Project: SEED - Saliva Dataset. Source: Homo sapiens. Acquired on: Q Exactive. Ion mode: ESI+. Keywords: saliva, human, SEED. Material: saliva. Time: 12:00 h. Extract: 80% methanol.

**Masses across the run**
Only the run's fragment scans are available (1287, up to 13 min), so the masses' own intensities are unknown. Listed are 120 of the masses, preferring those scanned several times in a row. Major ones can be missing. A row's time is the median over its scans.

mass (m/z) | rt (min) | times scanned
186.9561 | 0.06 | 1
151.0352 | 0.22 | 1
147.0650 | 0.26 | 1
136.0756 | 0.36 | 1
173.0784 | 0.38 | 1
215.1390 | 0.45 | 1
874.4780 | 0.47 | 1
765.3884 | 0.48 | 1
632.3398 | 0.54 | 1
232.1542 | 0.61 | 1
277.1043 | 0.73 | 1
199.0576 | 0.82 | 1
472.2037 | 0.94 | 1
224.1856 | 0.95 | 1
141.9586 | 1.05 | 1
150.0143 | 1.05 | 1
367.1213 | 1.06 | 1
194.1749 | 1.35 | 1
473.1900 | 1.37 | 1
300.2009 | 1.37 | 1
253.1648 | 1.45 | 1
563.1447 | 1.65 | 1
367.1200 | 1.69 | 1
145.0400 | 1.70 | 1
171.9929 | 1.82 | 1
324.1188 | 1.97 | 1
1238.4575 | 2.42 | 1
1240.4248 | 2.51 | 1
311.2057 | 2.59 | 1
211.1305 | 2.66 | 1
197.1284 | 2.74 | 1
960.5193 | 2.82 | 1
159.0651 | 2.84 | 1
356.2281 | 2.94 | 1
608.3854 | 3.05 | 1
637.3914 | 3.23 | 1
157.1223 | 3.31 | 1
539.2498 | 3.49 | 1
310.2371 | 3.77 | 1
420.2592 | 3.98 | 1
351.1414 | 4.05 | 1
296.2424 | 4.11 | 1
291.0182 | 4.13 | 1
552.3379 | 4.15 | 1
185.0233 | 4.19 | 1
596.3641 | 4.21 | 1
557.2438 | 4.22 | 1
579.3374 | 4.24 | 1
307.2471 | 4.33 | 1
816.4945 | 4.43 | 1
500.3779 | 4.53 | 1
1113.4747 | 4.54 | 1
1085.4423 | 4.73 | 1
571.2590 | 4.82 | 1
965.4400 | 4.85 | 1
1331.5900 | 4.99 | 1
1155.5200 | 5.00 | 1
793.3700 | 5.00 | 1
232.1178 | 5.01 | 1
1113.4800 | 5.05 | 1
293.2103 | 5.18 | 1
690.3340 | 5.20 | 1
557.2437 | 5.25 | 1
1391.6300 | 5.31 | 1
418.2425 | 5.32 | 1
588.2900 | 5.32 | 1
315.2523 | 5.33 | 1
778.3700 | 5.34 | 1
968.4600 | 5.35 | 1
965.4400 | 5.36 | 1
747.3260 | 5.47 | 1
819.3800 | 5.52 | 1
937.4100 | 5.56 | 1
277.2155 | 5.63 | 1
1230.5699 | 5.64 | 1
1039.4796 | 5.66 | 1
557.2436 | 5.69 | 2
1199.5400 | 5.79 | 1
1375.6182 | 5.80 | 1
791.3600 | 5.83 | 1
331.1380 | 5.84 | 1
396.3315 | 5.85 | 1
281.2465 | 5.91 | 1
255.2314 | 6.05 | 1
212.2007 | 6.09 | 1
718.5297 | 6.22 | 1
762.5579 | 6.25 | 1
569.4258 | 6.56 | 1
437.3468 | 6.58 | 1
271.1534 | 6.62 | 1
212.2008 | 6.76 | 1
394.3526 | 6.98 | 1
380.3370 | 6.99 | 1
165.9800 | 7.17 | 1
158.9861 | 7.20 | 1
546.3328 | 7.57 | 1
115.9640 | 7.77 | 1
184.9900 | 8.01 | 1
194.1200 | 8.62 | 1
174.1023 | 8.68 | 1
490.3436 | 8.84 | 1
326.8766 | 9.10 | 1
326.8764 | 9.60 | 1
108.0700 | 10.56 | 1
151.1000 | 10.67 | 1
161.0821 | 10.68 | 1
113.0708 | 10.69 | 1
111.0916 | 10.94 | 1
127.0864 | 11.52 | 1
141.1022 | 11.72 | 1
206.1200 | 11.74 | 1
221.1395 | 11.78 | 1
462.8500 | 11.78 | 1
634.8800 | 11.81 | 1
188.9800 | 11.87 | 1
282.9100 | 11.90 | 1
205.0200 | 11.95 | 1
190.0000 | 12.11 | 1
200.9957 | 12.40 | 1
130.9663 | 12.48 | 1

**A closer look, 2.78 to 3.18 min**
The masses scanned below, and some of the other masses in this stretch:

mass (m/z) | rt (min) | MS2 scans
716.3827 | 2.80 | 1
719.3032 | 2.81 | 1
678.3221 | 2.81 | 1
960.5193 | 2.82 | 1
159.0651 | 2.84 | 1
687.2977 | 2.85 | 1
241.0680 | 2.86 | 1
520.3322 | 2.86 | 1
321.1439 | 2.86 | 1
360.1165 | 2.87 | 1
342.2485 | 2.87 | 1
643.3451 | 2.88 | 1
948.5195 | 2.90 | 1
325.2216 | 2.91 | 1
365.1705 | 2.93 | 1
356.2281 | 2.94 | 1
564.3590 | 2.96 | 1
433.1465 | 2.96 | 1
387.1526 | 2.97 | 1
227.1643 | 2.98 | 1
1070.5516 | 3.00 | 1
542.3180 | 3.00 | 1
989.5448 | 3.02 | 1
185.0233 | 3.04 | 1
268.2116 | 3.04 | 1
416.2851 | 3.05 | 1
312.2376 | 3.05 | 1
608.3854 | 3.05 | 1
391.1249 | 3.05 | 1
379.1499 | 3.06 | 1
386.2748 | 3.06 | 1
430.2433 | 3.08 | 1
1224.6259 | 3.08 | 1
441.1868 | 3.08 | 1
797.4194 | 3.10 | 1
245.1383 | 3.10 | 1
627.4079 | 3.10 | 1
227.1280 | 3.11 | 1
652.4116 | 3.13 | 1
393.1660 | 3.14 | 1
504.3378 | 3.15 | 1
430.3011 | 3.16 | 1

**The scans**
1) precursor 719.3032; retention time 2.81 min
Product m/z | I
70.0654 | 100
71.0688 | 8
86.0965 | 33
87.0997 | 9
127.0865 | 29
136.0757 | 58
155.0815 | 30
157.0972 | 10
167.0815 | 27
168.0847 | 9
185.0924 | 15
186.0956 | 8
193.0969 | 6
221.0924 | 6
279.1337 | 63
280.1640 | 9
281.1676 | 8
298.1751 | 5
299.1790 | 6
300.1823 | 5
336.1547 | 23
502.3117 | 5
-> Likely formula C36H42N6O10 ([M+H]+, ion C36H43N6O10+). This scan alone may not settle the call. Confidence 0.90.
Peak assignments: 336.1547: C16H22N3O5+ | 300.1823: C16H22N5O+ | 299.1790: C23H23+ | 298.1751: C14H24N3O4+ | 221.0924: C11H13N2O3+ | 193.0969: C10H13N2O2+ | 185.0924: C8H13N2O3+ | 167.0815: C8H11N2O2+ | 157.0972: C7H13N2O2+ | 155.0815: C7H11N2O2+ | 136.0757: C8H10NO+ | 127.0865: C6H11N2O+ | 86.0965: C5H12N+ | 70.0654: C4H8N+
Ranked candidates for C36H42N6O10 [M+H]+: NC(Cc1ccc(O)cc1)C(=O)NCC(=O)NC(Cc1ccc(O)cc1)C(=O)NCC(=O)N1CCCC1C(=O)NC(Cc1ccc(O)cc1)C(=O)O (in silico): 19% | something else: 81%

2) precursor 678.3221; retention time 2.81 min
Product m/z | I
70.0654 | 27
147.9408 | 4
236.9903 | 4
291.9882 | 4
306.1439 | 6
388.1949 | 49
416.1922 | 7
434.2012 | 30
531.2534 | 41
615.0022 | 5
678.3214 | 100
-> Likely formula C32H45N7O8 ([M+Na]+, ion C32H45N7NaO8+). Confidence 0.98.
Peak assignments: 678.3214: precursor | 70.0654: C4H8N+

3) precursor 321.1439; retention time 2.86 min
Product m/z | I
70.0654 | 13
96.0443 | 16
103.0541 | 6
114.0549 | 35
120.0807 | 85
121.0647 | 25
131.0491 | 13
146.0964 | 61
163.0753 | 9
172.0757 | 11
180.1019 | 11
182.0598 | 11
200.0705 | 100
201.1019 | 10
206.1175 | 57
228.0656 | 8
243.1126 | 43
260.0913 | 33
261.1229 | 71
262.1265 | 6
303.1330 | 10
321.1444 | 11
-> Likely formula C16H20N2O5 ([M+H]+, ion C16H21N2O5+). Confidence 0.98.
Peak assignments: 321.1444: precursor | 303.1330: C16H19N2O4+ loss of H2O | 261.1229: C14H17N2O3+ loss of C2H4O2 | 260.0913: C14H14NO4+ loss of C2H7NO | 243.1126: C14H15N2O2+ loss of C2H6O3 | 228.0656: C13H10NO3+ | 206.1175: C12H16NO2+ | 201.1019: C12H13N2O+ | 200.0705: C12H10NO2+ | 180.1019: C10H14NO2+ | 172.0757: C11H10NO+ | 163.0753: C10H11O2+ | 146.0964: C10H12N+ | 131.0491: C9H7O+ | 121.0647: C8H9O+ | 120.0807: C8H10N+ | 114.0549: C5H8NO2+ | 103.0541: C8H7+ | 96.0443: C5H6NO+ | 70.0654: C4H8N+

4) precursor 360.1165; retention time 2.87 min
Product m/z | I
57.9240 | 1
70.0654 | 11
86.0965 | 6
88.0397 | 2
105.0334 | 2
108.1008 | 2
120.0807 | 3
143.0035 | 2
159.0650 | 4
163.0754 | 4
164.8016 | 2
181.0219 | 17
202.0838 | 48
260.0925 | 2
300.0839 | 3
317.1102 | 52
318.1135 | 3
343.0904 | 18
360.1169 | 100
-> Ion formula probably C15H19N3NaO6+. Confidence 0.74.
Peak assignments: 360.1169: precursor | 343.0904: C15H16N2NaO6+ loss of NH3 | 317.1102: C14H18N2NaO5+ loss of HNCO | 300.0839: C14H15NNaO5+ loss of CH4N2O | 202.0838: C10H13NNaO2+ | 181.0219: C5H6N2NaO4+ | 163.0754: C10H11O2+ | 159.0650: C7H11O4+ | 120.0807: C8H10N+ | 105.0334: C7H5O+ | 86.0965: C5H12N+ | 70.0654: C4H8N+

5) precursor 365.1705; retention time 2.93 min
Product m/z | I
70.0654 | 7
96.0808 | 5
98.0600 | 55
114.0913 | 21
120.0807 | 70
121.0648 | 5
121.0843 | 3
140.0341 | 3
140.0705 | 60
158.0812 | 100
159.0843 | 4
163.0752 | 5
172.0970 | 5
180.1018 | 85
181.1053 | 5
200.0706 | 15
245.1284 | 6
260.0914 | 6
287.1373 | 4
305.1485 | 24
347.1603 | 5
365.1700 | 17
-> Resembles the [M+H]+ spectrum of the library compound (COC(=O)C(Cc1ccccc1)NC(=O)C(CC(=O)O)NCC(C)O, m/z 353.1707); the precursor differs by +C. That gives C18H24N2O6 ([M+H]+).
Peak assignments: 365.1700: precursor | 347.1603: C18H23N2O5+ loss of H2O | 305.1485: C16H21N2O4+ loss of C2H4O2 | 260.0914: C14H14NO4+ | 245.1284: C14H17N2O2+ | 200.0706: C12H10NO2+ | 180.1018: C10H14NO2+ | 163.0752: C10H11O2+ | 158.0812: C7H12NO3+ | 140.0705: C7H10NO2+ | 121.0648: C8H9O+ | 120.0807: C8H10N+ | 114.0913: C6H12NO+ | 98.0600: C5H8NO+ | 96.0808: C6H10N+ | 70.0654: C4H8N+

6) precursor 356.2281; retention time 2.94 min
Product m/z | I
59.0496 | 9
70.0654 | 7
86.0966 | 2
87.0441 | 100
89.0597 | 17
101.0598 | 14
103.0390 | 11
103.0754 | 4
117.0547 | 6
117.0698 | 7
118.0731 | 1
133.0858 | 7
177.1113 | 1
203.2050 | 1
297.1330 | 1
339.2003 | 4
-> Likely formula C15H30O8 ([M+NH4]+, ion C15H34NO8+). Confidence 0.97.
Peak assignments: 339.2003: C15H31O8+ loss of NH3 | 133.0858: C6H13O3+ | 117.0698: C9H9+ | 117.0547: C5H9O3+ | 103.0754: C5H11O2+ | 103.0390: C4H7O3+ | 101.0598: C5H9O2+ | 89.0597: C4H9O2+ | 87.0441: C4H7O2+ | 59.0496: C3H7O+

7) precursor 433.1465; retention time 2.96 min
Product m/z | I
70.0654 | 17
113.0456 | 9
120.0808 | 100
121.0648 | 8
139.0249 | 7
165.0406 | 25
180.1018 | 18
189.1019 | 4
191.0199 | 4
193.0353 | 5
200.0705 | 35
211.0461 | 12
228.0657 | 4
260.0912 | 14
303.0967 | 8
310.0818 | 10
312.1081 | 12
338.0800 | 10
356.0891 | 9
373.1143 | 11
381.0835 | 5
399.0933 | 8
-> Low-mass fragments fit 120.0808 C8H10N+, 70.0654 C4H8N+. Commonly read as 120.0808 (phenylalanine immonium), 70.0654 (proline immonium), though other structures fit.

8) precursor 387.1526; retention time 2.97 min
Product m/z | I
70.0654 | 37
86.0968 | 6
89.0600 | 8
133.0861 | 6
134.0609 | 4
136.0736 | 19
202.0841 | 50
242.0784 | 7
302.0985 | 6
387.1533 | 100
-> Elutes with scan 5, and the two masses fit one molecule, C18H24N2O6, as [M+H]+ there and [M+Na]+ here. The ion is then C18H24N2NaO6+.
Peak assignments: 387.1533: precursor | 302.0985: C14H17NNaO5+ loss of C4H7NO | 242.0784: C12H13NNaO3+ | 202.0841: C10H13NNaO2+ | 136.0736: C6H11NNaO+ | 134.0609: C8H8NO+ | 133.0861: C6H13O3+ | 89.0600: C4H9O2+ | 86.0968: C5H12N+ | 70.0654: C4H8N+

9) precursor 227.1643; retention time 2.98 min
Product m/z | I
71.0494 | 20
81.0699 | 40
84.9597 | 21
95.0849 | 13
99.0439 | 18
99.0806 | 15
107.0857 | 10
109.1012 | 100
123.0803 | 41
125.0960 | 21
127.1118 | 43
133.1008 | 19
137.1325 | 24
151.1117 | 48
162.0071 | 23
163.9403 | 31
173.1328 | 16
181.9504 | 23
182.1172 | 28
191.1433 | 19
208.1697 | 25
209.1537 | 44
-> Composition C13H23O3+; not identified further. Confidence 1.00.
Peak assignments: 209.1537: C13H21O2+ loss of H2O | 191.1433: C13H19O+ loss of 2 H2O | 173.1328: C13H17+ loss of 3 H2O | 151.1117: C10H15O+ loss of C3H8O2 | 137.1325: C10H17+ loss of C3H6O3 | 133.1008: C10H13+ | 127.1118: C8H15O+ | 125.0960: C8H13O+ | 123.0803: C8H11O+ | 109.1012: C8H13+ | 107.0857: C8H11+ | 99.0806: C6H11O+ | 99.0439: C5H7O2+ | 95.0849: C7H11+ | 81.0699: C6H9+ | 71.0494: C4H7O+

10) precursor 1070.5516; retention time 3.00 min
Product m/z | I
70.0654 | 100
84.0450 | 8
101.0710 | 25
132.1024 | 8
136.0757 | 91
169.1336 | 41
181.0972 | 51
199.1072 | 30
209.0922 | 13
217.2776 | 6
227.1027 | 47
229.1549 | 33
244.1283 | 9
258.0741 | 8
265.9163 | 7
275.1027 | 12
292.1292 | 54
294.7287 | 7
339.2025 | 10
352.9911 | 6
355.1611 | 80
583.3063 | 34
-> Low-mass fragments fit 132.1024 C6H14NO2+, 101.0710 C4H9N2O+, 84.0450 C4H6NO+, 70.0654 C4H8N+. Commonly read as 70.0654 (proline immonium), though other structures fit.

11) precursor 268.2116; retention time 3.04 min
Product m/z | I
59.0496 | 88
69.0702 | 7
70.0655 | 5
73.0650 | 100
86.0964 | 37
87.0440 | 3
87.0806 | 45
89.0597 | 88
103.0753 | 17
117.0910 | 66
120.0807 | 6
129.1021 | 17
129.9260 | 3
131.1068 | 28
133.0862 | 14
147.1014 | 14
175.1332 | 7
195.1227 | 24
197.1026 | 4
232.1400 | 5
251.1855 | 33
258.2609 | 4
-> Composition C12H30NO5+; not identified further. Confidence 1.00. Likely class: Organooxygen compounds.
Peak assignments: 251.1855: C12H27O5+ loss of NH3 | 195.1227: C8H19O5+ loss of C4H11N | 175.1332: C9H19O3+ | 147.1014: C7H15O3+ | 133.0862: C6H13O3+ | 131.1068: C7H15O2+ | 117.0910: C6H13O2+ | 103.0753: C5H11O2+ | 89.0597: C4H9O2+ | 87.0806: C5H11O+ | 73.0650: C4H9O+ | 69.0702: C5H9+ | 59.0496: C3H7O+

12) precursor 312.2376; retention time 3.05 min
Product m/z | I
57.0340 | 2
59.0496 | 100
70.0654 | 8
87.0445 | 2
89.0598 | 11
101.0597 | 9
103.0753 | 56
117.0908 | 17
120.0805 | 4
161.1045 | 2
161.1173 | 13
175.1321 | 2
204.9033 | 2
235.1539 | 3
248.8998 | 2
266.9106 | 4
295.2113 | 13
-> Likely formula C14H30O6 ([M+NH4]+, ion C14H34NO6+). Confidence 0.93. Likely class: Organooxygen compounds.
Peak assignments: 295.2113: C14H31O6+ loss of NH3 | 161.1173: C8H17O3+ | 117.0908: C6H13O2+ | 103.0753: C5H11O2+ | 101.0597: C5H9O2+ | 89.0598: C4H9O2+ | 59.0496: C3H7O+
Ranked candidates for C14H30O6 [M+NH4]+: COCCOCCCOCCCOCCOCCOC (in silico): 20% | something else: 80%

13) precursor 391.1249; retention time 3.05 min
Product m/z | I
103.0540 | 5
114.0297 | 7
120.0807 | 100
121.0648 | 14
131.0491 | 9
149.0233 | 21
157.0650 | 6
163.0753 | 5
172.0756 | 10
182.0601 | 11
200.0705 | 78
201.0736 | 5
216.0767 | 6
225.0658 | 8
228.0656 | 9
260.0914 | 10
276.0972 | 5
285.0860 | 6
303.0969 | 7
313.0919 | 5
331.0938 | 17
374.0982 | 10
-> Losses from the precursor: NH3 to 374.0982. Tentative formulas, best first: C17H19N4O7+ 0.83; C20H20N2NaO5+ 0.09. Top candidate: [M+H]+ of C17H18N4O7. Assuming C17H19N4O7+: peaks explained: 374.0982 C17H16N3O7+, 331.0938 C16H15N2O6+, 313.0919 C15H13N4O4+, 303.0969 C15H15N2O5+, 285.0860 C15H13N2O4+, 276.0972 C13H14N3O4+, 260.0914 C14H14NO4+, 228.0656 C13H10NO3+, 225.0658 C13H9N2O2+, 216.0767 C11H10N3O2+, 200.0705 C12H10NO2+, 182.0601 C12H8NO+, 172.0756 C11H10NO+, 163.0753 C10H11O2+, 157.0650 C11H9O+, 149.0233 C8H5O3+, 131.0491 C9H7O+, 121.0648 C8H9O+, 120.0807 C8H10N+, 114.0297 C3H4N3O2+, 103.0540 C8H7+.

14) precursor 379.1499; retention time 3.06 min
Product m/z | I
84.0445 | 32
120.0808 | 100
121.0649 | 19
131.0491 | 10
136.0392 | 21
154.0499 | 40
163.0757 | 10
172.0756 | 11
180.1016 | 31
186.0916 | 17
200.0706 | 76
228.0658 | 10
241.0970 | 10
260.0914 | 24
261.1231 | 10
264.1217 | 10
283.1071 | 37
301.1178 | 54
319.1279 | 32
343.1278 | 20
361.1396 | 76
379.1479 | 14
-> Tentatively COC(=O)C(Cc1ccccc1)NC(=O)C(CC(=O)O)NC(=O)CC(C)=O or a related isomer (C18H22N2O7, [M+H]+). Confidence 0.50.
Peak assignments: 379.1479: precursor | 361.1396: C18H21N2O6+ loss of H2O | 343.1278: C18H19N2O5+ loss of 2 H2O | 319.1279: C16H19N2O5+ loss of C2H4O2 | 301.1178: C16H17N2O4+ loss of C2H6O3 | 283.1071: C16H15N2O3+ | 264.1217: C14H18NO4+ | 261.1231: C14H17N2O3+ | 260.0914: C14H14NO4+ | 241.0970: C14H13N2O2+ | 228.0658: C13H10NO3+ | 200.0706: C12H10NO2+ | 186.0916: C12H12NO+ | 180.1016: C10H14NO2+ | 172.0756: C11H10NO+ | 163.0757: C10H11O2+ | 154.0499: C7H8NO3+ | 136.0392: C7H6NO2+ | 131.0491: C9H7O+ | 121.0649: C8H9O+ | 120.0808: C8H10N+ | 84.0445: C4H6NO+

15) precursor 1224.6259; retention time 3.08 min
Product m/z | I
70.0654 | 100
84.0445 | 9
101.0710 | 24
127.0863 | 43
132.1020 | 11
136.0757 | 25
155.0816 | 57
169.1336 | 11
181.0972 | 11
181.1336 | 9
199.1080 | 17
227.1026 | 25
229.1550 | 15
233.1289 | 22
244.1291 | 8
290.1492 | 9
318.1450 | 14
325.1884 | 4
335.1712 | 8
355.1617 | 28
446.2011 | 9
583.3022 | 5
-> Low-mass fragments fit 155.0816 C7H11N2O2+, 136.0757 C8H10NO+, 132.1020 C6H14NO2+, 101.0710 C4H9N2O+, 84.0445 C4H6NO+, 70.0654 C4H8N+. Commonly read as 136.0757 (tyrosine immonium), 70.0654 (proline immonium), though other structures fit.

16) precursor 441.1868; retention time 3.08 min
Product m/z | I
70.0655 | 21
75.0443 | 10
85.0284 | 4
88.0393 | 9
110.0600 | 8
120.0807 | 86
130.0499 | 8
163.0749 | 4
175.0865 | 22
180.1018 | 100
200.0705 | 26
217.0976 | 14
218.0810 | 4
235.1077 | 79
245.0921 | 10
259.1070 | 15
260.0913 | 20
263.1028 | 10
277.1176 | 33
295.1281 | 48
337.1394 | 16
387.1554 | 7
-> Losses from the precursor: C6H10O4 to 295.1281. Low-mass fragments fit 130.0499 C5H8NO3+, 120.0807 C8H10N+, 88.0393 C3H6NO2+, 75.0443 C3H7O2+, 70.0655 C4H8N+. Commonly read as 120.0807 (phenylalanine immonium), 70.0655 (proline immonium), though other structures fit. Tentative formulas, best first: C20H29N2O9+ 0.41.

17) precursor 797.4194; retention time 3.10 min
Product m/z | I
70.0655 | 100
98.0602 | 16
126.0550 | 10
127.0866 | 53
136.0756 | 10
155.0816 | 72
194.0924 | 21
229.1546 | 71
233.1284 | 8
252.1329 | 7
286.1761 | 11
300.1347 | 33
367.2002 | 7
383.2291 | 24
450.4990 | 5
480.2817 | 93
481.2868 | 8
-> Likely formula C39H56N8O10 ([M+H]+, ion C39H57N8O10+). Confidence 0.94.
Peak assignments: 300.1347: C16H18N3O3+ | 233.1284: C13H17N2O2+ | 229.1546: C11H21N2O3+ | 194.0924: C9H12N3O2+ | 155.0816: C7H11N2O2+ | 136.0756: C8H10NO+ | 127.0866: C6H11N2O+ | 126.0550: C6H8NO2+ | 98.0602: C5H8NO+ | 70.0655: C4H8N+

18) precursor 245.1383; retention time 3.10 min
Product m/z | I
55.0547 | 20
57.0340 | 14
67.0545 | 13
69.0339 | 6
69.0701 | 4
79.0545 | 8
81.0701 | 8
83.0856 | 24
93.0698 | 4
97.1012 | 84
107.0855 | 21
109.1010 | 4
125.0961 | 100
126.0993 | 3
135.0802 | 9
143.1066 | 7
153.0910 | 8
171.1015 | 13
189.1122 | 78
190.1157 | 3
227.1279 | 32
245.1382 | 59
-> Composition C12H21O5+; not identified further. Confidence 0.99.
Peak assignments: 245.1382: precursor | 227.1279: C12H19O4+ loss of H2O | 189.1122: C9H17O4+ loss of C3H4O | 171.1015: C9H15O3+ loss of C3H6O2 | 153.0910: C9H13O2+ loss of C3H8O3 | 143.1066: C8H15O2+ | 135.0802: C9H11O+ | 125.0961: C8H13O+ | 107.0855: C8H11+ | 97.1012: C7H13+ | 93.0698: C7H9+ | 83.0856: C6H11+ | 81.0701: C6H9+ | 79.0545: C6H7+ | 69.0701: C5H9+ | 69.0339: C4H5O+ | 67.0545: C5H7+ | 57.0340: C3H5O+ | 55.0547: C4H7+

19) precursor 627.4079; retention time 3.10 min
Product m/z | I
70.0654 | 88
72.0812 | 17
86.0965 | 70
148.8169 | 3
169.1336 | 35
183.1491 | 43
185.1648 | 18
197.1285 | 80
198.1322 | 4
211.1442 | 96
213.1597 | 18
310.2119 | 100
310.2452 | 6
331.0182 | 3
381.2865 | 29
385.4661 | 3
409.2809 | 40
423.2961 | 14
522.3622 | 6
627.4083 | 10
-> Likely formula C30H54N6O8 ([M+H]+, ion C30H55N6O8+). Confidence 1.00.
Peak assignments: 627.4083: precursor | 310.2452: C12H32N5O4+ | 310.2119: C16H28N3O3+ | 213.1597: C11H21N2O2+ | 211.1442: C11H19N2O2+ | 197.1285: C10H17N2O2+ | 185.1648: C10H21N2O+ | 183.1491: C10H19N2O+ | 169.1336: C9H17N2O+ | 86.0965: C5H12N+ | 72.0812: C4H10N+ | 70.0654: C4H8N+

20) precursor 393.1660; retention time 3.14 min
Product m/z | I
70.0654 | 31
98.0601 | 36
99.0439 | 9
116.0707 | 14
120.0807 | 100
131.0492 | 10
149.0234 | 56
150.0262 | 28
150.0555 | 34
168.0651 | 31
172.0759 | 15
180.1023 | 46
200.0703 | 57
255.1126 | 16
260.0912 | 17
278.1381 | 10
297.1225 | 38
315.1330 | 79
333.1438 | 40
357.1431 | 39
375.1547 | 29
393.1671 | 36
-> Ion formula probably C19H25N2O7+. Confidence 0.63. Likely class: Carboxylic acids and derivatives.
Peak assignments: 393.1671: precursor | 375.1547: C19H23N2O6+ loss of H2O | 357.1431: C19H21N2O5+ loss of 2 H2O | 333.1438: C17H21N2O5+ loss of C2H4O2 | 315.1330: C17H19N2O4+ loss of C2H6O3 | 297.1225: C17H17N2O3+ | 278.1381: C15H20NO4+ | 260.0912: C14H14NO4+ | 255.1126: C15H15N2O2+ | 200.0703: C12H10NO2+ | 180.1023: C10H14NO2+ | 172.0759: C11H10NO+ | 168.0651: C8H10NO3+ | 150.0555: C8H8NO2+ | 149.0234: C8H5O3+ | 131.0492: C9H7O+ | 120.0807: C8H10N+ | 116.0707: C5H10NO2+ | 99.0439: C5H7O2+ | 98.0601: C5H8NO+ | 70.0654: C4H8N+

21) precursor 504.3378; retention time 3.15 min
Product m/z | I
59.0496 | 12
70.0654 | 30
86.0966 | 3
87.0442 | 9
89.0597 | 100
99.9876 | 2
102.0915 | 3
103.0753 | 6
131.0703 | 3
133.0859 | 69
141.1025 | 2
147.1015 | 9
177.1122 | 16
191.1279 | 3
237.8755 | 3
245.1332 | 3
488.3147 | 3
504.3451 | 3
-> Composition C22H50NO11+; not identified further. Confidence 1.00. Likely class: Organooxygen compounds.
Peak assignments: 177.1122: C8H17O4+ | 147.1015: C7H15O3+ | 133.0859: C6H13O3+ | 103.0753: C5H11O2+ | 89.0597: C4H9O2+ | 87.0442: C4H7O2+ | 59.0496: C3H7O+

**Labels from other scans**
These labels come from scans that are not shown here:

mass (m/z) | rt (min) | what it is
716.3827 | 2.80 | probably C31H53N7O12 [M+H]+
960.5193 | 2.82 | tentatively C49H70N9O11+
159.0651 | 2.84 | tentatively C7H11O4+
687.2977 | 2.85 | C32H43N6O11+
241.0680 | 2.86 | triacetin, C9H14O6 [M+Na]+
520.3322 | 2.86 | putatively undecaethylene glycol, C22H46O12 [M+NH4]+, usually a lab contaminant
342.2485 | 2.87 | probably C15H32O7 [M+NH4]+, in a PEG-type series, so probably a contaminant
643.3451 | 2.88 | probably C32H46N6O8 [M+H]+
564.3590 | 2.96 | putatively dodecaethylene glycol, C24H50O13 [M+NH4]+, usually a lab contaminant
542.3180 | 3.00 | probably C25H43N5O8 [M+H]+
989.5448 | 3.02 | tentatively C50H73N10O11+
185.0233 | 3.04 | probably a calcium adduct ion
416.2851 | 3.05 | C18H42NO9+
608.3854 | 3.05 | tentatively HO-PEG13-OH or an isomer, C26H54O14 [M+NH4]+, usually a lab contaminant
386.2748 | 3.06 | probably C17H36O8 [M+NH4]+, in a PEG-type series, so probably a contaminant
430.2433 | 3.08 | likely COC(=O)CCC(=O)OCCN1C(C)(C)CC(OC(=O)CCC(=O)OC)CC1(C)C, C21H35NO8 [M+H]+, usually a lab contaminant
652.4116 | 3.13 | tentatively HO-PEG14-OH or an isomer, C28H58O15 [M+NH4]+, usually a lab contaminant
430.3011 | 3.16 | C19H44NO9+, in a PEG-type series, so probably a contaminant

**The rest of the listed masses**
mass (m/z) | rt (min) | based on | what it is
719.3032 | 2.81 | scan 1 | probably C36H42N6O10 [M+H]+
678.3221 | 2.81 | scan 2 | probably C32H45N7O8 [M+Na]+
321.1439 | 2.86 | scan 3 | probably C16H20N2O5 [M+H]+
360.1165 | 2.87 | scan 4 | tentatively C15H19N3NaO6+
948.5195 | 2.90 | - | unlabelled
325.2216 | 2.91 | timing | probably [M+H]+ of the molecule that gives 342.2485 (C15H32O7), in a PEG-type series, so probably a contaminant
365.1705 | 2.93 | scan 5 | probably C18H24N2O6 [M+H]+
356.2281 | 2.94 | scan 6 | probably C15H30O8 [M+NH4]+
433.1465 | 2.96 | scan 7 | unlabelled
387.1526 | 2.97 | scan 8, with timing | probably [M+Na]+ of the molecule that gives 365.1705 (C18H24N2O6)
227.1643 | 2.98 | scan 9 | C13H23O3+
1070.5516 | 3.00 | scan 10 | unlabelled
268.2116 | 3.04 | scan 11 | C12H30NO5+
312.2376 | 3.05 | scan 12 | probably C14H30O6 [M+NH4]+
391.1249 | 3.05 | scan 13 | unlabelled
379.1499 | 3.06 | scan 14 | tentatively COC(=O)C(Cc1ccccc1)NC(=O)C(CC(=O)O)NC(=O)CC(C)=O or an isomer, C18H22N2O7 [M+H]+
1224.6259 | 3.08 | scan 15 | unlabelled
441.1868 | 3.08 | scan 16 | unlabelled
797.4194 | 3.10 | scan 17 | probably C39H56N8O10 [M+H]+
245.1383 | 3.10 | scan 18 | C12H21O5+
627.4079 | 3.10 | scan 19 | probably C30H54N6O8 [M+H]+
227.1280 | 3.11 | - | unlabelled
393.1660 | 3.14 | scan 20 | tentatively C19H25N2O7+
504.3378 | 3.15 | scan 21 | C22H50NO11+

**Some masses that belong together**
- At 2.87 min, 2 masses probably come from one molecule, C15H32O7, in a PEG-type series, so probably a contaminant: 342.2485 [M+NH4]+ and 325.2216 [M+H]+.
- At 2.93 min, 2 masses probably come from one molecule, C18H24N2O6: 365.1705 [M+H]+ and 387.1526 [M+Na]+.